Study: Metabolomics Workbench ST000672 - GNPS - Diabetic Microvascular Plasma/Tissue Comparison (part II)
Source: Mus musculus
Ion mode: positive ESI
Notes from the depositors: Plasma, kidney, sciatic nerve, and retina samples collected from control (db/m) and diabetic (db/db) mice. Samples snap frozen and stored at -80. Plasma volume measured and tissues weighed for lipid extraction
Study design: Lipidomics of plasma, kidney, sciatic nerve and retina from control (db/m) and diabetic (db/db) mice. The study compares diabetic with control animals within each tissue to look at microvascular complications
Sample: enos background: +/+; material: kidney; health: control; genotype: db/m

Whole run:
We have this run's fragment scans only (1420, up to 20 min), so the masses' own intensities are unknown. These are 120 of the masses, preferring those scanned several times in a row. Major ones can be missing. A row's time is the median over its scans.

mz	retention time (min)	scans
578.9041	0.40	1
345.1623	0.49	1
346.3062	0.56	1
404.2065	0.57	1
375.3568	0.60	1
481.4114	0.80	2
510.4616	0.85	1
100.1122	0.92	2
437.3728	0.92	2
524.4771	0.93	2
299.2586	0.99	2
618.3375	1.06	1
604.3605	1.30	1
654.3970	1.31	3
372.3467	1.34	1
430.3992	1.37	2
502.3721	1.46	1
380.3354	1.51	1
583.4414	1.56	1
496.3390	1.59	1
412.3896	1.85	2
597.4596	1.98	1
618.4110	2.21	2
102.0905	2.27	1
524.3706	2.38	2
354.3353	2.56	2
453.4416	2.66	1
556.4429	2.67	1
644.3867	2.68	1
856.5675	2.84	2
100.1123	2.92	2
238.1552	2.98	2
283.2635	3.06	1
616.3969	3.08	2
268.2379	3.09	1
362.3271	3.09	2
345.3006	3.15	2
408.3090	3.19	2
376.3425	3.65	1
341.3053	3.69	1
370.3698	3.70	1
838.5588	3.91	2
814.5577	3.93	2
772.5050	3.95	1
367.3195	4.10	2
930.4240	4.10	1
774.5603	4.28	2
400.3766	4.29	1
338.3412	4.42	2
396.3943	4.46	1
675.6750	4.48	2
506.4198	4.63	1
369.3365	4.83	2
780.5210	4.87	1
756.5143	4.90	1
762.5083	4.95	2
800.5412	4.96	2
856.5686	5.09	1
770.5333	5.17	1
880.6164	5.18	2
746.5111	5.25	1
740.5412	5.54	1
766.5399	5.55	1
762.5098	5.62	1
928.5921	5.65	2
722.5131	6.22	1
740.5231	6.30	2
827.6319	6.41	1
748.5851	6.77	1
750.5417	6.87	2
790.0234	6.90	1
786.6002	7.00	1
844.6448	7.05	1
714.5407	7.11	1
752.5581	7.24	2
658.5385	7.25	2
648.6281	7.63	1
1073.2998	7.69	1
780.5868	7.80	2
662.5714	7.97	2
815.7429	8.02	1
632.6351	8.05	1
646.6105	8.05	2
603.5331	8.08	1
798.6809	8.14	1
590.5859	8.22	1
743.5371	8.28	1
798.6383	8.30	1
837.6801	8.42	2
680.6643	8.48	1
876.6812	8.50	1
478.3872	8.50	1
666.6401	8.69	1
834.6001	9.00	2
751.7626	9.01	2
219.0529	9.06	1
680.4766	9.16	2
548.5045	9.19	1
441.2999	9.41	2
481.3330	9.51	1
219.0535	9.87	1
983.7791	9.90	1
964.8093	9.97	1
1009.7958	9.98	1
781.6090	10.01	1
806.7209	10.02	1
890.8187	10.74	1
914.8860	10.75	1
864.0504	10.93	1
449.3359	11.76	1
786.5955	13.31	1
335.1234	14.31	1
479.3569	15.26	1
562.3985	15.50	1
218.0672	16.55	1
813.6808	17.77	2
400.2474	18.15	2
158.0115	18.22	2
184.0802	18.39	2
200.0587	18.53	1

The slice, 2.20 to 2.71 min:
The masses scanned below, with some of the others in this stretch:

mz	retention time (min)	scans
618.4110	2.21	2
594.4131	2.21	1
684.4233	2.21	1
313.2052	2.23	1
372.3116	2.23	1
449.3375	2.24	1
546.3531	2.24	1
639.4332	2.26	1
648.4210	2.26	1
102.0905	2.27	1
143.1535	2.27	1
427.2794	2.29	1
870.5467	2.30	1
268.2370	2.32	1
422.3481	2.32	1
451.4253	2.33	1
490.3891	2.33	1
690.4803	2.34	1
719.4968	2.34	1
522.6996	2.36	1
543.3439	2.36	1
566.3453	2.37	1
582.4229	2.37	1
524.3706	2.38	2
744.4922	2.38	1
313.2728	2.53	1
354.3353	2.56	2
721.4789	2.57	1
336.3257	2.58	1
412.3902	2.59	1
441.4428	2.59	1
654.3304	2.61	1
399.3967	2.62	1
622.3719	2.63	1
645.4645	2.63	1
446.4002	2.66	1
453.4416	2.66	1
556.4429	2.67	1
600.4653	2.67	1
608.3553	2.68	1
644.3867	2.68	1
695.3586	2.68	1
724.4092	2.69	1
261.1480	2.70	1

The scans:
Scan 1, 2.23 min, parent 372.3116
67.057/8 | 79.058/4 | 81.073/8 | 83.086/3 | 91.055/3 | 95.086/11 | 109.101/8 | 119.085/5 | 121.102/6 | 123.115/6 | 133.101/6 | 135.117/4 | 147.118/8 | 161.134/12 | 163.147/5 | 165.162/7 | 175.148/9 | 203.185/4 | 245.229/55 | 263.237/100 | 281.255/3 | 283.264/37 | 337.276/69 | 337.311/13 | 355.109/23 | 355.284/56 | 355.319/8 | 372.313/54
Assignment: Lipid MG 18:2 (C21H38O4, [M+NH4]+); chains and positions are not fixed. Confidence 0.95.
Annotated peaks:
- m/z 95.086 C7H11+
- m/z 109.101 C8H13+
- m/z 119.085 C9H11+
- m/z 121.102 C9H13+
- m/z 133.101 C10H13+
- m/z 135.117 C10H15+
- m/z 147.118 C11H15+
- m/z 161.134 C12H17+
- m/z 175.148 C13H19+
- m/z 245.229 C18H29+
- m/z 263.237 C18H31O+
- m/z 283.264 C18H35O2+ (loss of C3H7NO2)
- m/z 337.276 C21H37O3+ (loss of H2O + NH3)
- m/z 355.284 C21H39O4+ (loss of NH3)
- m/z 372.313 precursor

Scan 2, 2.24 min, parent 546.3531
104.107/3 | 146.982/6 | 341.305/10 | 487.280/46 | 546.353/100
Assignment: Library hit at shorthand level: LPC 18:0 | C26H54NO7P | [M+Na]+. The spectrum gives chain length, not branching or attachment site. Compound class: lysophosphatidylcholine.
Annotated peaks:
- m/z 104.107 C5H14NO+
- m/z 146.982 C2H5NaO4P+
- m/z 341.305 C21H41O3+
- m/z 487.280 C23H45NaO7P+ (loss of C3H9N)
- m/z 546.353 precursor

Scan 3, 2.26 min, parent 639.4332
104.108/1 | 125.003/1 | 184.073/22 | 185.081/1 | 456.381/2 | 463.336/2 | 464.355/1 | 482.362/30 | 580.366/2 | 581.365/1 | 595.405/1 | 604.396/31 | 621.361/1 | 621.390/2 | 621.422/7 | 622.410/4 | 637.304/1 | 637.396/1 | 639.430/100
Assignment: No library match. Ranked ion formulas (unconfirmed): C31H64N2O9P+, score 0.57; C36H60N2NaO6+, score 0.14. The first would be C31H63N2O9P as [M+H]+. Assuming C31H64N2O9P+: peaks explained: 622.410 C31H61NO9P+, 621.422 C31H62N2O8P+, 604.396 C31H59NO8P+, 580.366 C28H55NO9P+, 482.362 C24H53NO6P+, 185.081 C9H13O4+. Neutral losses: NH3 to 622.410.

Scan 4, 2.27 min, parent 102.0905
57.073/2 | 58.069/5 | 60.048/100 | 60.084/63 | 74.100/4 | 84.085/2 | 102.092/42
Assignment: Best ion formula, uncertain: C5H12NO+.

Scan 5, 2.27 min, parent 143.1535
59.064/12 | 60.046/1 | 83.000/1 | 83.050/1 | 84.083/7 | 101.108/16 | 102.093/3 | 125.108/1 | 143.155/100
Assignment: Ion C8H19N2+, likely [M+H]+ of C8H18N2; structure open.

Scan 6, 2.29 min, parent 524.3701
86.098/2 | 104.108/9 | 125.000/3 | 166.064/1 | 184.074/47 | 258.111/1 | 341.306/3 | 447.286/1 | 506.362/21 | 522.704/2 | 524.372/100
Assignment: [M+H]+ of LPC 18:0, C26H54NO7P (rule-based lipid annotation). Branching and the place of the chain on the backbone are not determined.
Annotated peaks:
- m/z 104.108 C5H14NO+
- m/z 125.000 C2H6O4P+
- m/z 341.306 C21H41O3+
- m/z 506.362 C26H53NO6P+ (loss of H2O)
- m/z 524.372 precursor

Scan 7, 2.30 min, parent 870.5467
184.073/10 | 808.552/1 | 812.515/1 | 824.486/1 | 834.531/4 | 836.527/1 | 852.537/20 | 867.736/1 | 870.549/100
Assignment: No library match. Formula: undetermined. Neutral losses: H2O to 852.537, 2 H2O to 834.531.

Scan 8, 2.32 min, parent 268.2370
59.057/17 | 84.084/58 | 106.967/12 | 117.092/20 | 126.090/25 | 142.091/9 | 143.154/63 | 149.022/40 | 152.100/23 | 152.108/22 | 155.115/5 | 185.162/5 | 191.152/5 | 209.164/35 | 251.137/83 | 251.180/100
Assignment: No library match. Formula: undetermined. Neutral losses: C3H9N to 209.164. By mass alone: 143.154 C8H19N2+.

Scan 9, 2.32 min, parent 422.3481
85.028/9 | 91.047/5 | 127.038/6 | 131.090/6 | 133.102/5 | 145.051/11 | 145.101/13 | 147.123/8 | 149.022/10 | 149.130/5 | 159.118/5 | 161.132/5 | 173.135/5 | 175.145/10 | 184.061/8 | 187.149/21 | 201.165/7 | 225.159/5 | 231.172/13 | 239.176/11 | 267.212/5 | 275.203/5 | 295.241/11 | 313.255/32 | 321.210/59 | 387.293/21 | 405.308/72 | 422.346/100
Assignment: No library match. Formula: undetermined. By mass alone: 161.132 C12H17+, 159.118 C12H15+, 145.101 C11H13+, 133.102 C10H13+.

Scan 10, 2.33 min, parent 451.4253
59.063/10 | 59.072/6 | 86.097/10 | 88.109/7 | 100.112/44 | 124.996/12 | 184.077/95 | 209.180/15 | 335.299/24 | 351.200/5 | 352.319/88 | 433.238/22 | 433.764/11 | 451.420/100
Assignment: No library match. Ranked ion formulas (unconfirmed): C28H55N2O2+, score 0.53. The first would be C28H54N2O2 as [M+H]+. Assuming C28H55N2O2+: assigned ions: 352.319 C22H42NO2+, 100.112 C6H14N+, 86.097 C5H12N+.

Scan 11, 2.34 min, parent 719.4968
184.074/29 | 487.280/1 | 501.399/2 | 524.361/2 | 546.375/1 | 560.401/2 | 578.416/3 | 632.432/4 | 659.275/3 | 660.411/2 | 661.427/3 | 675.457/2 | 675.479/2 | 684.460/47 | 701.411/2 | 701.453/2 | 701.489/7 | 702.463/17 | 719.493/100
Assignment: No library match. Ranked ion formulas (unconfirmed): C44H67N2O6+, score 0.15. Neutral losses: H2O to 701.489, H2O + NH3 to 684.460.

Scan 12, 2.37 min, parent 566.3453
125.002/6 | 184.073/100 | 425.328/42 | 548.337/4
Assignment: Composition C27H53NO9P+; not identified further. Confidence 0.91.
Annotated peaks:
- m/z 425.328 C25H45O5+
- m/z 548.337 C27H51NO8P+ (loss of H2O)

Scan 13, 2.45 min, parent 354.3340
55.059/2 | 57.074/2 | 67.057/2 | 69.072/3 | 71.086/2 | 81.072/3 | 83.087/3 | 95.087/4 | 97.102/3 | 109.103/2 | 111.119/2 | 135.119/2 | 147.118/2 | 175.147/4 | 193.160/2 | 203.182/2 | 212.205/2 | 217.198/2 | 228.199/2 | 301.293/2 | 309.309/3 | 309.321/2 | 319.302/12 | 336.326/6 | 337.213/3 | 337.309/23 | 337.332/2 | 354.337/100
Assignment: Composition C22H44NO2+; not identified further. This scan alone may not settle the call. Confidence 0.93.
Annotated peaks:
- m/z 71.086 C5H11+
- m/z 97.102 C7H13+
- m/z 147.118 C11H15+
- m/z 193.160 C13H21O+
- m/z 319.302 C22H39O+ (loss of H2O + NH3)
- m/z 336.326 C22H42NO+ (loss of H2O)
- m/z 337.309 C22H41O2+ (loss of NH3)
- m/z 354.337 precursor

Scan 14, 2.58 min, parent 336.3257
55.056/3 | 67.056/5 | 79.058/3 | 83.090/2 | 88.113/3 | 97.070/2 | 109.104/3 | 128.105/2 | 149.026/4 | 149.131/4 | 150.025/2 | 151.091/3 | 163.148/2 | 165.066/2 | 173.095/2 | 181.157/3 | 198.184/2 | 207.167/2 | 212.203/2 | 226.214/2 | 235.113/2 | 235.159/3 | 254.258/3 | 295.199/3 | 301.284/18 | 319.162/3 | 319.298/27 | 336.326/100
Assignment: A weak lead: FA 22:2 amide, C22H41NO, [M+H]+.

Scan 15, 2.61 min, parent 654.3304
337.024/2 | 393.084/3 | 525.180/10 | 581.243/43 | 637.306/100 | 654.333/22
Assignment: [M+NH4]+ of C33H50O8P2; best candidate, uncertain: CC(C)(C)c1ccc(OP2(=O)OCC3(CO2)COP(=O)(Oc2ccc(C(C)(C)C)cc2C(C)(C)C)OC3)c(C(C)(C)C)c1. Confidence 0.63.
Annotated peaks:
- m/z 525.180 C25H35O8P2+
- m/z 581.243 C29H43O8P2+ (loss of C4H11N)
- m/z 637.306 C33H51O8P2+ (loss of NH3)
- m/z 654.333 precursor
Ranked candidates for C33H50O8P2 [M+NH4]+:
- 0.63 CC(C)(C)c1ccc(OP2(=O)OCC3(CO2)COP(=O)(Oc2ccc(C(C)(C)C)cc2C(C)(C)C)OC3)c(C(C)(C)C)c1
- 0.37 none of these

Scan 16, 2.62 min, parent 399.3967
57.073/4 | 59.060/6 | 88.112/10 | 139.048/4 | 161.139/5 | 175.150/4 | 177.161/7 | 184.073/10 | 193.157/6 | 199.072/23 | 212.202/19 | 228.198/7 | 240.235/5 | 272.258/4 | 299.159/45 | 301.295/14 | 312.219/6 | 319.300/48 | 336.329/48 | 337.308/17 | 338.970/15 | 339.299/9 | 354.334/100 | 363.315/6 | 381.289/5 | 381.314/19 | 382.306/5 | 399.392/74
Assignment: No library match. Formula: undetermined. By mass alone: 88.112 C5H14N+, 59.060 C2H7N2+.

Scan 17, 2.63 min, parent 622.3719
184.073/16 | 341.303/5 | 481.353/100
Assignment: Composition C30H57NO10P+; not identified further. Confidence 0.99. Likely class: Glycerophospholipids.
Annotated peaks:
- m/z 481.353 C28H49O6+

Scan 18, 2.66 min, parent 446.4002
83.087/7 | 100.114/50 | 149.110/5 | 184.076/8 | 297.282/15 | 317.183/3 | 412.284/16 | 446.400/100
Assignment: Best ion formula, uncertain: C29H52NO2+. This scan alone may not settle the call.

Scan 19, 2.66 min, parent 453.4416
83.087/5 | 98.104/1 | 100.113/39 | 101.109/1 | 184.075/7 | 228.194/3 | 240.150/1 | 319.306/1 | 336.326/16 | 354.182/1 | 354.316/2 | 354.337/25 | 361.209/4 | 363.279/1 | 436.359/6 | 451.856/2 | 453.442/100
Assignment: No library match. Ranked ion formulas (unconfirmed): C28H57N2O2+, score 0.33. By mass alone: 100.113 C6H14N+.

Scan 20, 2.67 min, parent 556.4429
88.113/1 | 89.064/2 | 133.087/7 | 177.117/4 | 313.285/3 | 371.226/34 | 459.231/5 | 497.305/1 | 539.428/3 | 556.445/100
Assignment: Best ion formula, uncertain: C28H62NO9+. This scan alone may not settle the call.

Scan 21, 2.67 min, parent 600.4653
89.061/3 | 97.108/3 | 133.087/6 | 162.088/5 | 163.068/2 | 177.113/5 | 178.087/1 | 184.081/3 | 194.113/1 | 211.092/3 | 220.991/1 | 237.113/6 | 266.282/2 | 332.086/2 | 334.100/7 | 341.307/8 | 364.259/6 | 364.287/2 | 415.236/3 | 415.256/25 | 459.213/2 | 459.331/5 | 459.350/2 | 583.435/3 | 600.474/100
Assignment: Tentatively Polidocanol, CCCCCCCCCCCCOCCOCCOCCOCCOCCOCCOCCOCCOCCO or a related isomer (C30H62O10, [M+NH4]+). Confidence 0.64.
Annotated peaks:
- m/z 133.087 C6H13O3+
- m/z 177.113 C8H17O4+
- m/z 178.087 C10H12NO2+
- m/z 237.113 C13H17O4+
- m/z 415.256 C18H39O10+
- m/z 600.474 precursor

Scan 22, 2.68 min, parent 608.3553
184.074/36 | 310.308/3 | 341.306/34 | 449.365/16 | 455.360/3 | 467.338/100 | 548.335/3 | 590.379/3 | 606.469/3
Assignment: Best ion formula, uncertain: C29H55NO10P+. Confidence 0.85. Likely class: Glycerophospholipids.
Annotated peaks:
- m/z 341.306 C21H41O3+
- m/z 449.365 C28H49O4+
- m/z 467.338 C27H47O6+

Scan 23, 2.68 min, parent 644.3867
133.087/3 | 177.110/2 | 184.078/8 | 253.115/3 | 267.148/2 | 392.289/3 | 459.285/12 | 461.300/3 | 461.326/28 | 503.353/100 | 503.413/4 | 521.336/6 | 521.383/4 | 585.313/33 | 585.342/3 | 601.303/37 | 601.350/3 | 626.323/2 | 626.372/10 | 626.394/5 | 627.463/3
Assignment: Best ion formula, uncertain: C31H60NNaO9P+. Another ion of the same compound would help confirm this. Confidence 0.68.
Annotated peaks:
- m/z 459.285 C22H45NaO6P+
- m/z 503.353 C27H52O6P+
- m/z 521.336 C28H51NaO5P+

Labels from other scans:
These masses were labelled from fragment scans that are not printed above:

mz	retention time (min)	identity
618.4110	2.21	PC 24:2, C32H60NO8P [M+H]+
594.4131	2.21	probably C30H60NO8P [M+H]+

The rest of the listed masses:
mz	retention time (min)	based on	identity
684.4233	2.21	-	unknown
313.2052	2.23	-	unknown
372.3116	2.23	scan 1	MG 18:2, C21H38O4 [M+NH4]+
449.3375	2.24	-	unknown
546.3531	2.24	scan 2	putatively LPC 18:0, C26H54NO7P [M+Na]+
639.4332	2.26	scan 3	unknown
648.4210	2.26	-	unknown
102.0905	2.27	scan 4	tentatively C5H12NO+
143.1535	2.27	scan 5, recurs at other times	probably C8H18N2 [M+H]+ (perhaps background, or a peak's tail)
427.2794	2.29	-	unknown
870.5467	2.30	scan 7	unknown
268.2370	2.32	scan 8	unknown
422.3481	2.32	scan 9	unknown
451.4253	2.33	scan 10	unknown
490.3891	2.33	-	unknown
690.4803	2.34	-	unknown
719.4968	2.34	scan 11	unknown
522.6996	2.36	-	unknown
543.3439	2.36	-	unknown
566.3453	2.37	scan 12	C27H53NO9P+
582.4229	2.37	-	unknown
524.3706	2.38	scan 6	LPC 18:0, C26H54NO7P [M+H]+
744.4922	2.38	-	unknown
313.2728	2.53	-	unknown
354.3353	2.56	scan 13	probably C22H44NO2+
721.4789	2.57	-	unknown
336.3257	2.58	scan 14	tentatively FA 22:2 amide, C22H41NO [M+H]+, usually a lab contaminant
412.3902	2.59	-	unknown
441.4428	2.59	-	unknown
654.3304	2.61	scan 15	tentatively CC(C)(C)c1ccc(OP2(=O)OCC3(CO2)COP(=O)(Oc2ccc(C(C)(C)C)cc2C(C)(C)C)OC3)c(C(C)(C)C)c1, C33H50O8P2 [M+NH4]+, usually a lab contaminant
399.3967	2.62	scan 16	unknown
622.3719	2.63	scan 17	C30H57NO10P+
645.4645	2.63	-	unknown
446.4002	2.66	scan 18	tentatively C29H52NO2+
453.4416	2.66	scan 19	unknown
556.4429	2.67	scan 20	tentatively C28H62NO9+
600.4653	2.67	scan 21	tentatively Polidocanol or an isomer, C30H62O10 [M+NH4]+, usually a lab contaminant
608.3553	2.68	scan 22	tentatively C29H55NO10P+
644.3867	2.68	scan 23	tentatively C31H60NNaO9P+
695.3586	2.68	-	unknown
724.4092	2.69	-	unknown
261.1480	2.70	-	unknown